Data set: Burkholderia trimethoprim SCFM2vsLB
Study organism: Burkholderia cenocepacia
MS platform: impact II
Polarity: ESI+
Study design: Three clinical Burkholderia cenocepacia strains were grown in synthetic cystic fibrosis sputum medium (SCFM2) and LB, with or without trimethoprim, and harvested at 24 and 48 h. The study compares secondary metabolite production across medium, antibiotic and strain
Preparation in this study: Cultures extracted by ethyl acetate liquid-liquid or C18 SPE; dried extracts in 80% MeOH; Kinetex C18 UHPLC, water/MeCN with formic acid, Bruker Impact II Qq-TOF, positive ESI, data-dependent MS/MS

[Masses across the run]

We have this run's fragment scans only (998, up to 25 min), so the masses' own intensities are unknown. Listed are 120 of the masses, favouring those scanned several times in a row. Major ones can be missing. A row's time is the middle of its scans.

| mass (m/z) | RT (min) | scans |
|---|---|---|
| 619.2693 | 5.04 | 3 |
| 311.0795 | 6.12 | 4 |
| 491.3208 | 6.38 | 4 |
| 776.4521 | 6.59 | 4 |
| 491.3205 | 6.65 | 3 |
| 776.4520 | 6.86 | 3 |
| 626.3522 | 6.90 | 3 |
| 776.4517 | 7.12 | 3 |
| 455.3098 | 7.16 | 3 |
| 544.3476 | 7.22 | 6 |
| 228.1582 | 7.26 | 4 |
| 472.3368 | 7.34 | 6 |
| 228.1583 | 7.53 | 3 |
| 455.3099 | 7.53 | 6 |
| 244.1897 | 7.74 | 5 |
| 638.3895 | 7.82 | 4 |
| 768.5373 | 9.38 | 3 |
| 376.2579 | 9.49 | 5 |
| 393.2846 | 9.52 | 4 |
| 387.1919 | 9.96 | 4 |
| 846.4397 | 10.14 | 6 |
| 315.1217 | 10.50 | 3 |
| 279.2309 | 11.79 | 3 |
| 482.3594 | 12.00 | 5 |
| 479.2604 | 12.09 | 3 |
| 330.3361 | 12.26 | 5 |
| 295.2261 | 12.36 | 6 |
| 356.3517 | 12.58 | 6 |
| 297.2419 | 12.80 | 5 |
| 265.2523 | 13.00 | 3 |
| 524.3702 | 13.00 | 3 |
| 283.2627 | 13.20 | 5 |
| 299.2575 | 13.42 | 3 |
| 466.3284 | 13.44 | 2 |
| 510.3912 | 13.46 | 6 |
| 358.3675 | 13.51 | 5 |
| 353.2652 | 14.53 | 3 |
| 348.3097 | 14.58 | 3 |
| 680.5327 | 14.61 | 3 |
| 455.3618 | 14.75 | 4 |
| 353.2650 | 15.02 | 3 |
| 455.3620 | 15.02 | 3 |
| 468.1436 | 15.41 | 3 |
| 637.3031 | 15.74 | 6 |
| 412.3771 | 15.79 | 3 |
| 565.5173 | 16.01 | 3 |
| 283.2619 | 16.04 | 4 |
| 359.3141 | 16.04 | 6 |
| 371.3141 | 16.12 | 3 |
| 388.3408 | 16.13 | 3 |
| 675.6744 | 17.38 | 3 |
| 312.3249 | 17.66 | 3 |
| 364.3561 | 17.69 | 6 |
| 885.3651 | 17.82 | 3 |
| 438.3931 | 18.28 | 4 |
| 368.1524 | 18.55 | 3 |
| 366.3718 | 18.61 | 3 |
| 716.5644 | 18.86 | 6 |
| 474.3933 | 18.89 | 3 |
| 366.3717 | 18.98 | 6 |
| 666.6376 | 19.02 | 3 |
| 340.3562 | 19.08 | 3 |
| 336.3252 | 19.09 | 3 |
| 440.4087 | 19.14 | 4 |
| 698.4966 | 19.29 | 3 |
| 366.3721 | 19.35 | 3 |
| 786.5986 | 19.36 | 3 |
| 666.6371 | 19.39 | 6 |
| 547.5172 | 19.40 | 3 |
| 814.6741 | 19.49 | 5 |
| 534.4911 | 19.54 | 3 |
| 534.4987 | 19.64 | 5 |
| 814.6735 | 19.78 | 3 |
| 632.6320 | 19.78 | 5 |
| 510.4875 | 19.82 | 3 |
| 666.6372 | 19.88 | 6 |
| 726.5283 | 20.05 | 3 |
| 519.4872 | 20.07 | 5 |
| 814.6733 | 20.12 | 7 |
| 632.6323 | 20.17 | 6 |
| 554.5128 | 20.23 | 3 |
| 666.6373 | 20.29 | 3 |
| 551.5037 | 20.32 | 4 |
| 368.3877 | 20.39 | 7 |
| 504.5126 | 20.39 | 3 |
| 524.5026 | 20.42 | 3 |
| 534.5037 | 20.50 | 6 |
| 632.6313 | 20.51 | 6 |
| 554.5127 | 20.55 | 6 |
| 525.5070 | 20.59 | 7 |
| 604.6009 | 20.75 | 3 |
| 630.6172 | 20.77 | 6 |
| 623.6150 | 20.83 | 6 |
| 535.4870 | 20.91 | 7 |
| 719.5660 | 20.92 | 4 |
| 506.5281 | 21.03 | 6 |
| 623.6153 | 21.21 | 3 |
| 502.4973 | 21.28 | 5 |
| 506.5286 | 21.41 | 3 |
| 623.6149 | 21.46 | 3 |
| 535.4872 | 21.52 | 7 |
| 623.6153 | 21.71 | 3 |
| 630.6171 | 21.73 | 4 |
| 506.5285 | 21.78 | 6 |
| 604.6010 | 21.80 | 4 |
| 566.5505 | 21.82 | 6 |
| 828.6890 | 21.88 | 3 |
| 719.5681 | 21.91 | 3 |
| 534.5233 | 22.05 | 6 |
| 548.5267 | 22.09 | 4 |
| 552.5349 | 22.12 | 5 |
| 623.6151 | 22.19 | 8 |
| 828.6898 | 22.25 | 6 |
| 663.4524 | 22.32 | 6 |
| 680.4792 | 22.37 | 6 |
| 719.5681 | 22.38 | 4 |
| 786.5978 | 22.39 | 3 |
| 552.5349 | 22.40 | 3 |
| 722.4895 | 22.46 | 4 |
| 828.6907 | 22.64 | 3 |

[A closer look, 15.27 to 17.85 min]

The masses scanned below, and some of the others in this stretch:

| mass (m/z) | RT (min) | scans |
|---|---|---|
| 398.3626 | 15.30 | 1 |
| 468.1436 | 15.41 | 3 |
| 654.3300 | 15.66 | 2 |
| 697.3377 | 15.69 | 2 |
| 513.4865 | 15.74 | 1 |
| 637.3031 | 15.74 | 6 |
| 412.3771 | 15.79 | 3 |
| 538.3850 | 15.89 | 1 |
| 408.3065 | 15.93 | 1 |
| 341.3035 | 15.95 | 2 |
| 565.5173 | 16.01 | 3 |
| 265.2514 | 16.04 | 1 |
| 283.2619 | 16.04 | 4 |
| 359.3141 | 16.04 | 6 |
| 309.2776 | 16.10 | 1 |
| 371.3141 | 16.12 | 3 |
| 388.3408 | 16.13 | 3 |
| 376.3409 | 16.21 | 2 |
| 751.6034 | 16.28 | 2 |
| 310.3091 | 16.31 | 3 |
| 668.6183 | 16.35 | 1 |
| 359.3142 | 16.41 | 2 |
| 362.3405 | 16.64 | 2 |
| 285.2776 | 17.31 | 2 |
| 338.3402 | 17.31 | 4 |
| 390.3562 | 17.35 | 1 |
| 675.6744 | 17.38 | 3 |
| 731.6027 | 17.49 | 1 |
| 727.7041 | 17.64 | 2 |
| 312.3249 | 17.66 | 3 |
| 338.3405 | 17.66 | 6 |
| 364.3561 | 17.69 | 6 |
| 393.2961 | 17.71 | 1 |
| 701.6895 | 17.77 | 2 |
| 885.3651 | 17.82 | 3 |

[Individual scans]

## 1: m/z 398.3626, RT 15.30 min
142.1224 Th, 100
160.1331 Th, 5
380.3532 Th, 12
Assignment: C24H48NO3+; most likely C24H47NO3 as [M+H]+. No structure assigned.
Assigned peaks: 380.3532: C24H46NO2+ (loss of H2O); 160.1331: C8H18NO2+; 142.1224: C8H16NO+

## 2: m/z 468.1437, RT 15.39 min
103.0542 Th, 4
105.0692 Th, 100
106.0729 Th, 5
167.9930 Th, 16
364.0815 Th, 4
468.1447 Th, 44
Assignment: Small ions: 105.0692 C8H9+. Ranked ion formulas (unconfirmed): C16H26N3O13+ 0.21.

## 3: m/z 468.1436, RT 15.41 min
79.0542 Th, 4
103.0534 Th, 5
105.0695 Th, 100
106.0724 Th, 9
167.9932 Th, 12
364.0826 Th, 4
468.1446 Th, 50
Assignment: Ion formula probably C29H26NOS2+.
Assigned peaks: 468.1446: precursor; 167.9932: C7H6NS2+; 105.0695: C8H9+; 103.0534: C8H7+

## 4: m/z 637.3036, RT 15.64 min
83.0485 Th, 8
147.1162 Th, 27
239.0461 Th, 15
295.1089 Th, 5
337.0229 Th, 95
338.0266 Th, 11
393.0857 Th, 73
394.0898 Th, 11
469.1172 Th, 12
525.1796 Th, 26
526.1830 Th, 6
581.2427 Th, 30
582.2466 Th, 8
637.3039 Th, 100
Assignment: Ion formula probably C33H51O8P2+.
Chance of each structure for C33H50O8P2 [M+H]+: CC(C)(C)c1ccc(OP2(=O)OCC3(CO2)COP(=O)(Oc2ccc(C(C)(C)C)cc2C(C)(C)C)OC3)c(C(C)(C)C)c1: 0.47; none of these: 0.53
Assigned peaks: 637.3039: precursor; 581.2427: C29H43O8P2+ (loss of C4H8); 525.1796: C25H35O8P2+ (loss of C8H16); 469.1172: C21H27O8P2+ (loss of C12H24); 393.0857: C15H23O8P2+; 337.0229: C11H15O8P2+; 295.1089: C15H20O4P+; 239.0461: C11H12O4P+; 147.1162: C11H15+; 83.0485: C5H7O+

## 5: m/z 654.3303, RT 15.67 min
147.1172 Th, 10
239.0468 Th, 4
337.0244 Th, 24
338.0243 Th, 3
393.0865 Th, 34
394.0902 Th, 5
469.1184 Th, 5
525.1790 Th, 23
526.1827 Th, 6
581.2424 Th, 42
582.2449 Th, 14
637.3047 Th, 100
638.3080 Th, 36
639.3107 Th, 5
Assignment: Ion formula probably C33H54NO8P2+. Another ion of the same compound would help confirm this.
Assigned peaks: 637.3047: C33H51O8P2+ (loss of NH3); 581.2424: C29H43O8P2+ (loss of C4H11N); 525.1790: C25H35O8P2+ (loss of C8H19N); 469.1184: C21H27O8P2+ (loss of C12H27N); 393.0865: C15H23O8P2+; 239.0468: C11H12O4P+; 147.1172: C11H15+

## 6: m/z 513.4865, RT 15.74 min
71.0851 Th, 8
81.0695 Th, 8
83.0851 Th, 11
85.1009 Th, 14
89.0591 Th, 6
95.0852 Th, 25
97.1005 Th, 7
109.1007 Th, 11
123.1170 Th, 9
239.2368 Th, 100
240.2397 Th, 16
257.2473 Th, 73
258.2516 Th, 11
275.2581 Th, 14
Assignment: Composition C32H65O4+; not identified further.
Assigned peaks: 275.2581: C16H35O3+; 257.2473: C16H33O2+; 239.2368: C16H31O+; 123.1170: C9H15+; 109.1007: C8H13+; 97.1005: C7H13+; 95.0852: C7H11+; 85.1009: C6H13+; 83.0851: C6H11+; 81.0695: C6H9+; 71.0851: C5H11+

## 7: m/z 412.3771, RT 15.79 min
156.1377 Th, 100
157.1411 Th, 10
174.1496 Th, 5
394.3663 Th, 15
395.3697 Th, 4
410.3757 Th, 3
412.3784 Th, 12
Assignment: C25H50NO3+; most likely C25H49NO3 as [M+H]+. No structure assigned.
Assigned peaks: 394.3663: C25H48NO2+ (loss of H2O); 156.1377: C9H18NO+

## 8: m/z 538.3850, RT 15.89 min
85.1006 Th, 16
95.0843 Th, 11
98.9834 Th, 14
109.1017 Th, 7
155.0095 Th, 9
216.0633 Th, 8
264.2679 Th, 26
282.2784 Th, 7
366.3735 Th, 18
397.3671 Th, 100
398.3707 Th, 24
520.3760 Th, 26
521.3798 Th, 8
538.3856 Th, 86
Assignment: lysophosphatidylethanolamine; LPE 22:0; C27H56NO7P; [M+H]+.
Assigned peaks: 538.3856: precursor; 520.3760: C27H55NO6P+ (loss of H2O); 397.3671: C25H49O3+ (loss of C2H8NO4P); 366.3735: C24H48NO+ (loss of C3H9O6P); 282.2784: C18H36NO+; 264.2679: C18H34N+; 216.0633: C5H15NO6P+; 155.0095: C3H8O5P+; 109.1017: C8H13+; 98.9834: H4O4P+; 85.1006: C6H13+

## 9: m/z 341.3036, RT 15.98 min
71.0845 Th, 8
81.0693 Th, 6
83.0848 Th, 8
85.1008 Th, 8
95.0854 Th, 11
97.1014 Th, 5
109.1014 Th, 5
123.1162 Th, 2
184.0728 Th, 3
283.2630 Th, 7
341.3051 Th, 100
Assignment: Composition C21H41O3+; not identified further.
Assigned peaks: 341.3051: precursor; 283.2630: C18H35O2+ (loss of C3H6O); 123.1162: C9H15+; 109.1014: C8H13+; 97.1014: C7H13+; 95.0854: C7H11+; 85.1008: C6H13+; 83.0848: C6H11+; 81.0693: C6H9+; 71.0845: C5H11+

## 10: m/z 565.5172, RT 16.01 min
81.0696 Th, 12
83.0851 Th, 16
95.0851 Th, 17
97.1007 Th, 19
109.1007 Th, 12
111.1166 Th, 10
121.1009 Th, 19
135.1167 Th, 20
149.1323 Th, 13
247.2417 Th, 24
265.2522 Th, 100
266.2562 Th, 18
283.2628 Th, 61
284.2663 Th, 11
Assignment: Level 3: related to DG 36:2, with -C3H4O (-56.0262 Da). Ion C36H69O4+, neutral C36H68O4. The scaffold is a hypothesis.
Assigned peaks: 283.2628: C18H35O2+; 265.2522: C18H33O+; 247.2417: C18H31+; 149.1323: C11H17+; 135.1167: C10H15+; 121.1009: C9H13+; 111.1166: C8H15+; 109.1007: C8H13+; 97.1007: C7H13+; 95.0851: C7H11+; 83.0851: C6H11+; 81.0696: C6H9+

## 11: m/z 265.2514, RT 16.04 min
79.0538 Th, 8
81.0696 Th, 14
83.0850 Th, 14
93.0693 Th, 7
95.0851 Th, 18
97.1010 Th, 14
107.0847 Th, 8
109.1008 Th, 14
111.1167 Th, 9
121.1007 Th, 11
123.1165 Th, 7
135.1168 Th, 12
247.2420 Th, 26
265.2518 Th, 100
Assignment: Composition C18H33O+; not identified further.
Assigned peaks: 265.2518: precursor; 247.2420: C18H31+ (loss of H2O); 135.1168: C10H15+ (loss of C8H18O); 123.1165: C9H15+ (loss of C9H18O); 121.1007: C9H13+ (loss of C9H20O); 111.1167: C8H15+ (loss of C10H18O); 109.1008: C8H13+ (loss of C10H20O); 107.0847: C8H11+ (loss of C10H22O); 97.1010: C7H13+ (loss of C11H20O); 95.0851: C7H11+ (loss of C11H22O); 93.0693: C7H9+ (loss of C11H24O); 83.0850: C6H11+ (loss of C12H22O); 81.0696: C6H9+ (loss of C12H24O); 79.0538: C6H7+ (loss of C12H26O)

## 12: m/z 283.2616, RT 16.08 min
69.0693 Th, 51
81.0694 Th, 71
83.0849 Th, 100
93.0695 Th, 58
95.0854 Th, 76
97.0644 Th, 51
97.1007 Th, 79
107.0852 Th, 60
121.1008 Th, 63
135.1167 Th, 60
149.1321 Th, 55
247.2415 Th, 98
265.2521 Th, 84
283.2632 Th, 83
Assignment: Composition C18H35O2+; not identified further.
Assigned peaks: 283.2632: precursor; 265.2521: C18H33O+ (loss of H2O); 247.2415: C18H31+ (loss of 2 H2O); 149.1321: C11H17+; 135.1167: C10H15+; 121.1008: C9H13+; 107.0852: C8H11+; 97.1007: C7H13+ (loss of C11H22O2); 97.0644: C6H9O+ (loss of C12H26O); 95.0854: C7H11+ (loss of C11H24O2); 93.0695: C7H9+; 83.0849: C6H11+; 81.0694: C6H9+; 69.0693: C5H9+

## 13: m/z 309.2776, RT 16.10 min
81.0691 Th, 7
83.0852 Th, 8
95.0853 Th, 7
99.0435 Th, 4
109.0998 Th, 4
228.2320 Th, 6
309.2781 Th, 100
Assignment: C20H37O2+; most likely C20H36O2 as [M+H]+. No structure assigned.
Assigned peaks: 309.2781: precursor; 99.0435: C5H7O2+; 95.0853: C7H11+; 83.0852: C6H11+; 81.0691: C6H9+

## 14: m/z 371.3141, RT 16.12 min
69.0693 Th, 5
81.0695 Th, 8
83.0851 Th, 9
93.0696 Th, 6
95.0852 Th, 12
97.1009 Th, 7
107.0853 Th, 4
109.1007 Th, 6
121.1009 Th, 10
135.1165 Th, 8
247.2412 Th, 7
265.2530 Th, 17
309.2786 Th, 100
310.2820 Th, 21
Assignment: [M+H]+ of C22H42O4; a weak lead is 2-(2-hydroxyethoxy)ethyl (Z)-octadec-9-enoate, CCCCCCCCC=CCCCCCCCC(=O)OCCOCCO or something close to it.
Assigned peaks: 309.2786: C20H37O2+ (loss of C2H6O2); 265.2530: C18H33O+ (loss of C4H10O3); 135.1165: C10H15+; 121.1009: C9H13+; 109.1007: C8H13+; 107.0853: C8H11+; 97.1009: C7H13+; 95.0852: C7H11+; 93.0696: C7H9+; 83.0851: C6H11+; 81.0695: C6H9+; 69.0693: C5H9+

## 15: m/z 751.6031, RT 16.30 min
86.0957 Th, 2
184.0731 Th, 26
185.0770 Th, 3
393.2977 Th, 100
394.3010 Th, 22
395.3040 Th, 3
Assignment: Ranked ion formulas (unconfirmed): C40H83N2O10+ 0.18.

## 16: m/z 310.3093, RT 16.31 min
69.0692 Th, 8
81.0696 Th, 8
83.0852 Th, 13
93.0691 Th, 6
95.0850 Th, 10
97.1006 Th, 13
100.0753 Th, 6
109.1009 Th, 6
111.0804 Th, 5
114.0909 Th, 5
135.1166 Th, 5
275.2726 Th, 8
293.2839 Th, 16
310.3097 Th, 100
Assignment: Composition C20H40NO+; not identified further.
Assigned peaks: 310.3097: precursor; 293.2839: C20H37O+ (loss of NH3); 275.2726: C20H35+ (loss of H2O + NH3); 135.1166: C10H15+; 114.0909: C6H12NO+ (loss of C14H28); 111.0804: C7H11O+ (loss of C13H29N); 109.1009: C8H13+; 100.0753: C5H10NO+; 97.1006: C7H13+; 95.0850: C7H11+; 93.0691: C7H9+; 83.0852: C6H11+; 81.0696: C6H9+; 69.0692: C5H9+

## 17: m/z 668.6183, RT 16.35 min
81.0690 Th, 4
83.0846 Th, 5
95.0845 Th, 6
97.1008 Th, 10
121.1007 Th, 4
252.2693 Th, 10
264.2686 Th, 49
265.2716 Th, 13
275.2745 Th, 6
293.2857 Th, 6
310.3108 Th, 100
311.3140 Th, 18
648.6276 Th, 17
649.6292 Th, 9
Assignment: Ion formula probably C41H82NO5+.
Assigned peaks: 310.3108: C20H40NO+; 264.2686: C18H34N+; 252.2693: C17H34N+; 121.1007: C9H13+; 97.1008: C7H13+; 95.0845: C7H11+; 83.0846: C6H11+

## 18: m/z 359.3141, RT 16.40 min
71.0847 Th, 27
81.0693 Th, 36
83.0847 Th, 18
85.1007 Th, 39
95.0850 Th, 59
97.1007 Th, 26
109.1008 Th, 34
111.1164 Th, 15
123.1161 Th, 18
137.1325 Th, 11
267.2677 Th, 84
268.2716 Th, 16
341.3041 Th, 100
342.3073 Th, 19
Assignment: [M+H]+ of C21H42O4. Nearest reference: MG 18:0; the fit is partial. The spectrum gives chain length, not branching or attachment site.
Assigned peaks: 341.3041: C21H41O3+ (loss of H2O); 267.2677: C18H35O+ (loss of C3H8O3); 137.1325: C10H17+; 123.1161: C9H15+; 111.1164: C8H15+; 109.1008: C8H13+; 97.1007: C7H13+; 95.0850: C7H11+; 85.1007: C6H13+; 83.0847: C6H11+; 81.0693: C6H9+; 71.0847: C5H11+

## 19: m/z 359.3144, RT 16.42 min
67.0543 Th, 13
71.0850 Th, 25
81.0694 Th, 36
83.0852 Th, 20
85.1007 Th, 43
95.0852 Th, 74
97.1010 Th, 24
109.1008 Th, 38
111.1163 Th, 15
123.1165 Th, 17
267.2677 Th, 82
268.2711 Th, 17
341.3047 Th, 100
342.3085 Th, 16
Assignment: Tentative: MG 18:0 (C21H42O4, [M+H]+).
Assigned peaks: 341.3047: C21H41O3+ (loss of H2O); 267.2677: C18H35O+ (loss of C3H8O3); 123.1165: C9H15+; 111.1163: C8H15+; 109.1008: C8H13+; 97.1010: C7H13+; 95.0852: C7H11+; 85.1007: C6H13+; 83.0852: C6H11+; 81.0694: C6H9+; 71.0850: C5H11+; 67.0543: C5H7+

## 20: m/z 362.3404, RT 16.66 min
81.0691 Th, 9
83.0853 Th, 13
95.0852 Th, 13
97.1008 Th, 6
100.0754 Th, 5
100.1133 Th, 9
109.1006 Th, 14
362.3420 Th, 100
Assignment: C24H44NO+; most likely C24H43NO as [M+H]+. No structure assigned.
Assigned peaks: 362.3420: precursor; 109.1006: C8H13+; 100.0754: C5H10NO+; 97.1008: C7H13+; 95.0852: C7H11+; 83.0853: C6H11+; 81.0691: C6H9+

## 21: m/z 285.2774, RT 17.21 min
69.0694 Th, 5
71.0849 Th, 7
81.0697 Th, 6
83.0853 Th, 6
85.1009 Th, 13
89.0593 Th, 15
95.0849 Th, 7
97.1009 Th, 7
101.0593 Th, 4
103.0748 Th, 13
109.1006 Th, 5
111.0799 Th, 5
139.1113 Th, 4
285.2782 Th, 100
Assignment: [M+H]+ of C18H36O2; a weak lead is stearic acid, CCCCCCCCCCCCCCCCCC(=O)O or something close to it. Class: Fatty Acyls.
Assigned peaks: 285.2782: precursor; 139.1113: C9H15O+; 111.0799: C7H11O+; 109.1006: C8H13+; 103.0748: C5H11O2+ (loss of C13H26); 101.0593: C5H9O2+ (loss of C13H28); 97.1009: C7H13+ (loss of C11H24O2); 95.0849: C7H11+; 85.1009: C6H13+; 83.0853: C6H11+; 81.0697: C6H9+; 71.0849: C5H11+; 69.0694: C5H9+

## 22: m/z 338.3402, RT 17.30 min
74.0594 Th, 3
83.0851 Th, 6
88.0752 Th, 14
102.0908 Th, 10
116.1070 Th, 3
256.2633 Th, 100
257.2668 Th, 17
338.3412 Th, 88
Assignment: Composition C22H44NO+; not identified further. Class: Fatty Acyls.
Assigned peaks: 338.3412: precursor; 256.2633: C16H34NO+ (loss of C6H10); 102.0908: C5H12NO+; 88.0752: C4H10NO+; 83.0851: C6H11+

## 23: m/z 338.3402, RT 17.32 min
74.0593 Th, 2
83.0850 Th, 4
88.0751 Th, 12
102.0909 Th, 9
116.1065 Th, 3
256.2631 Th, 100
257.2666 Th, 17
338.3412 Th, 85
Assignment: Composition C22H44NO+; not identified further.
Assigned peaks: 338.3412: precursor; 256.2631: C16H34NO+ (loss of C6H10); 102.0909: C5H12NO+; 88.0751: C4H10NO+; 83.0850: C6H11+

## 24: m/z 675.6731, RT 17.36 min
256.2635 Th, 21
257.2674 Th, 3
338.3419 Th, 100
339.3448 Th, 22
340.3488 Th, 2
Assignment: Composition C44H87N2O2+; not identified further.
Assigned peaks: 338.3419: C22H44NO+; 256.2635: C16H34NO+

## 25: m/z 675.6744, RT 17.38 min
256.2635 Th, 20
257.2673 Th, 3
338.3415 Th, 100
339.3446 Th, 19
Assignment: Composition C44H87N2O2+; not identified further.
Assigned peaks: 338.3415: C22H44NO+; 256.2635: C16H34NO+

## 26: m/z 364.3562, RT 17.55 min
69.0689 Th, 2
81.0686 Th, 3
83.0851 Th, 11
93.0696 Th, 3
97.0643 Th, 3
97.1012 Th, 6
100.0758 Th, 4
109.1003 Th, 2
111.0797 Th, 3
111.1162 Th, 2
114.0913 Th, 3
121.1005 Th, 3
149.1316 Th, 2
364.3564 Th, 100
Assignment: C24H46NO+; most likely C24H45NO as [M+H]+. No structure assigned.
Assigned peaks: 364.3564: precursor; 149.1316: C11H17+; 121.1005: C9H13+; 114.0913: C6H12NO+; 111.1162: C8H15+; 111.0797: C7H11O+; 109.1003: C8H13+; 100.0758: C5H10NO+; 97.1012: C7H13+; 97.0643: C6H9O+; 93.0696: C7H9+; 83.0851: C6H11+; 69.0689: C5H9+

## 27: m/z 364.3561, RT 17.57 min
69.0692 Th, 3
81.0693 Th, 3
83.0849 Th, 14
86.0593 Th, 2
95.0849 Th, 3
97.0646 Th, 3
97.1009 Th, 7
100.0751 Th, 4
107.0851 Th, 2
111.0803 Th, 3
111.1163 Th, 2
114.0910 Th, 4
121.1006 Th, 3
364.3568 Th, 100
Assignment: C24H46NO+; most likely C24H45NO as [M+H]+. No structure assigned.
Assigned peaks: 364.3568: precursor; 121.1006: C9H13+; 114.0910: C6H12NO+; 111.1163: C8H15+; 111.0803: C7H11O+; 107.0851: C8H11+; 100.0751: C5H10NO+; 97.1009: C7H13+; 97.0646: C6H9O+; 95.0849: C7H11+; 86.0593: C4H8NO+; 83.0849: C6H11+; 81.0693: C6H9+; 69.0692: C5H9+

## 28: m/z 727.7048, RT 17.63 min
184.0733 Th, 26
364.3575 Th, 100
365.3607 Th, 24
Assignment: Appears at about the same time as scan 26, and together they fit one molecule, C24H45NO, as [M+H]+ there and [2M+H]+ here. The ion is then C48H91N2O2+.
Assigned peaks: 364.3575: C24H46NO+

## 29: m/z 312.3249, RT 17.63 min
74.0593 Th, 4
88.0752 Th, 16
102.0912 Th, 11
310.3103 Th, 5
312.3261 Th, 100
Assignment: C20H42NO+; most likely C20H41NO as [M+H]+. No structure assigned.
Chance of each structure for C20H41NO [M+H]+: Icosanamide, CCCCCCCCCCCCCCCCCCCC(N)=O: 0.46; none of these: 0.54
Assigned peaks: 312.3261: precursor; 102.0912: C5H12NO+; 88.0752: C4H10NO+; 74.0593: C3H8NO+

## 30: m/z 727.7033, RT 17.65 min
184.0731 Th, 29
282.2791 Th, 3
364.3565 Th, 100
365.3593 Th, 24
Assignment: Comes out with scan 26, and together they fit one molecule, C24H45NO, as [M+H]+ there and [2M+H]+ here. The ion is then C48H91N2O2+.
Assigned peaks: 364.3565: C24H46NO+

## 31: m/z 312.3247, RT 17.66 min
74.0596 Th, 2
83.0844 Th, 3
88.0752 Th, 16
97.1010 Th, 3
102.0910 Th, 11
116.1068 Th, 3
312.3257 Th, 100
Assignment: C20H42NO+; most likely C20H41NO as [M+H]+. No structure assigned.
Chance of each structure for C20H41NO [M+H]+: Icosanamide, CCCCCCCCCCCCCCCCCCCC(N)=O: 0.50; 3,7,11,15-tetramethylhexadecanamide, CC(C)CCCC(C)CCCC(C)CCCC(C)CC(N)=O: 0.04; none of these: 0.46
Assigned peaks: 312.3257: precursor; 116.1068: C6H14NO+ (loss of C14H28); 102.0910: C5H12NO+; 97.1010: C7H13+; 88.0752: C4H10NO+; 83.0844: C6H11+; 74.0596: C3H8NO+

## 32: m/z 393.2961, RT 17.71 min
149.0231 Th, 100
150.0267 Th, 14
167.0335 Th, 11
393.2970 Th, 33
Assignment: C22H42NaO4+; most likely C22H42O4 as [M+Na]+. No structure assigned.

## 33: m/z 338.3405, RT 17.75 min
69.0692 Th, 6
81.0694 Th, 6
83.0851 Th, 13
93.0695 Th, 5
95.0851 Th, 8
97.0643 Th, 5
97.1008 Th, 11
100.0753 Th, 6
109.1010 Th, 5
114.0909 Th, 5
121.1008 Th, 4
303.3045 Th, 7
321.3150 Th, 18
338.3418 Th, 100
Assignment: C22H44NO+; most likely C22H43NO as [M+H]+. No structure assigned. Class: Fatty Acyls.
Assigned peaks: 338.3418: precursor; 321.3150: C22H41O+ (loss of NH3); 303.3045: C22H39+ (loss of H2O + NH3); 121.1008: C9H13+; 114.0909: C6H12NO+; 109.1010: C8H13+; 100.0753: C5H10NO+; 97.1008: C7H13+; 97.0643: C6H9O+; 95.0851: C7H11+; 93.0695: C7H9+; 83.0851: C6H11+; 81.0694: C6H9+; 69.0692: C5H9+

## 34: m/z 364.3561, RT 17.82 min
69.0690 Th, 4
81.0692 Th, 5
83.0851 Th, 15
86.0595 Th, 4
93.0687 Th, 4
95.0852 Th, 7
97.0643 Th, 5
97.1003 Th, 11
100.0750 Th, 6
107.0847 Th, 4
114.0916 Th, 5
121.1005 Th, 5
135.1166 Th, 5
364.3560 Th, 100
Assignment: Composition C24H46NO+; not identified further.
Assigned peaks: 364.3560: precursor; 135.1166: C10H15+; 121.1005: C9H13+; 114.0916: C6H12NO+; 107.0847: C8H11+; 100.0750: C5H10NO+; 97.1003: C7H13+; 97.0643: C6H9O+; 95.0852: C7H11+; 93.0687: C7H9+; 86.0595: C4H8NO+; 83.0851: C6H11+; 81.0692: C6H9+; 69.0690: C5H9+

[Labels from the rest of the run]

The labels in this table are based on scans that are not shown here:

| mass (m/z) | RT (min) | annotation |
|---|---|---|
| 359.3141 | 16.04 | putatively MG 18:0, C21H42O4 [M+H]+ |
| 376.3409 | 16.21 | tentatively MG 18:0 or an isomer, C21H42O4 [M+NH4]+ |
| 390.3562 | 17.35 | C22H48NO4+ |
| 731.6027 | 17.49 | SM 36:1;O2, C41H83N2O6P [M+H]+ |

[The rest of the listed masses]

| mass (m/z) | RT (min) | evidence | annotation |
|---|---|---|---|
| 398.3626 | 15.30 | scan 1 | probably C24H47NO3 [M+H]+ |
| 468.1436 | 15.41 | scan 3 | tentatively C29H26NOS2+ |
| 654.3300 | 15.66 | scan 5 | tentatively C33H54NO8P2+ |
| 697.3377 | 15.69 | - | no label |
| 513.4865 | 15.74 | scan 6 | C32H65O4+ |
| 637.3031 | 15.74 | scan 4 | tentatively C33H51O8P2+ |
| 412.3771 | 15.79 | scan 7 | probably C25H49NO3 [M+H]+ |
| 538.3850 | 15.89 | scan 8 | LPE 22:0, C27H56NO7P [M+H]+ |
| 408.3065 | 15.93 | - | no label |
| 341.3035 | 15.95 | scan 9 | C21H41O3+ |
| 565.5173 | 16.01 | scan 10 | C36H69O4+ |
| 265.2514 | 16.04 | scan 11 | C18H33O+ |
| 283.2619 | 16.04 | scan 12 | C18H35O2+ |
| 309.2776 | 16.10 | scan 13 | probably C20H36O2 [M+H]+ |
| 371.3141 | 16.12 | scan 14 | tentatively 2-(2-hydroxyethoxy)ethyl (Z)-octadec-9-enoate or an isomer, C22H42O4 [M+H]+, usually a lab contaminant |
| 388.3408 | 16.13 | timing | probably [M+NH4]+ of the molecule that gives 371.3141 (C22H42O4), usually a lab contaminant |
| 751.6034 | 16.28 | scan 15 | no label |
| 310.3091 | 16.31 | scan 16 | C20H40NO+ |
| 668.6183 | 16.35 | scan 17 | tentatively C41H82NO5+ |
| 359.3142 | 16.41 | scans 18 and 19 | tentatively MG 18:0 or an isomer, C21H42O4 [M+H]+ |
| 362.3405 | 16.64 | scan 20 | probably C24H43NO [M+H]+ |
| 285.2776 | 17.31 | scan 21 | tentatively stearic acid or an isomer, C18H36O2 [M+H]+ |
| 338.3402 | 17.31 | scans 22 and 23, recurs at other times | C22H44NO+ (perhaps background, or a peak's tail) |
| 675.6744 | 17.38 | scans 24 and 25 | C44H87N2O2+ |
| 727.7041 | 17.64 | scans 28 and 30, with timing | probably [2M+H]+ of the molecule that gives 364.3561 (C24H45NO) |
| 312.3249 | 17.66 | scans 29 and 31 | probably C20H41NO [M+H]+ |
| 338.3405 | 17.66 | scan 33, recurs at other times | probably C22H43NO [M+H]+ (perhaps background, or a peak's tail) |
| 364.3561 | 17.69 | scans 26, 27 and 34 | probably C24H45NO [M+H]+ |
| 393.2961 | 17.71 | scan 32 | probably C22H42O4 [M+Na]+ |
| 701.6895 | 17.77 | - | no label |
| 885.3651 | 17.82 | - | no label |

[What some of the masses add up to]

- At 16.12 min, 2 masses probably come from one molecule, tentatively 2-(2-hydroxyethoxy)ethyl (Z)-octadec-9-enoate or an isomer (C22H42O4), usually a lab contaminant: 371.3141 [M+H]+ and 388.3408 [M+NH4]+.
- At 17.69 min, 2 masses probably come from one molecule, C24H45NO: 364.3561 [M+H]+ and 727.7041 [2M+H]+.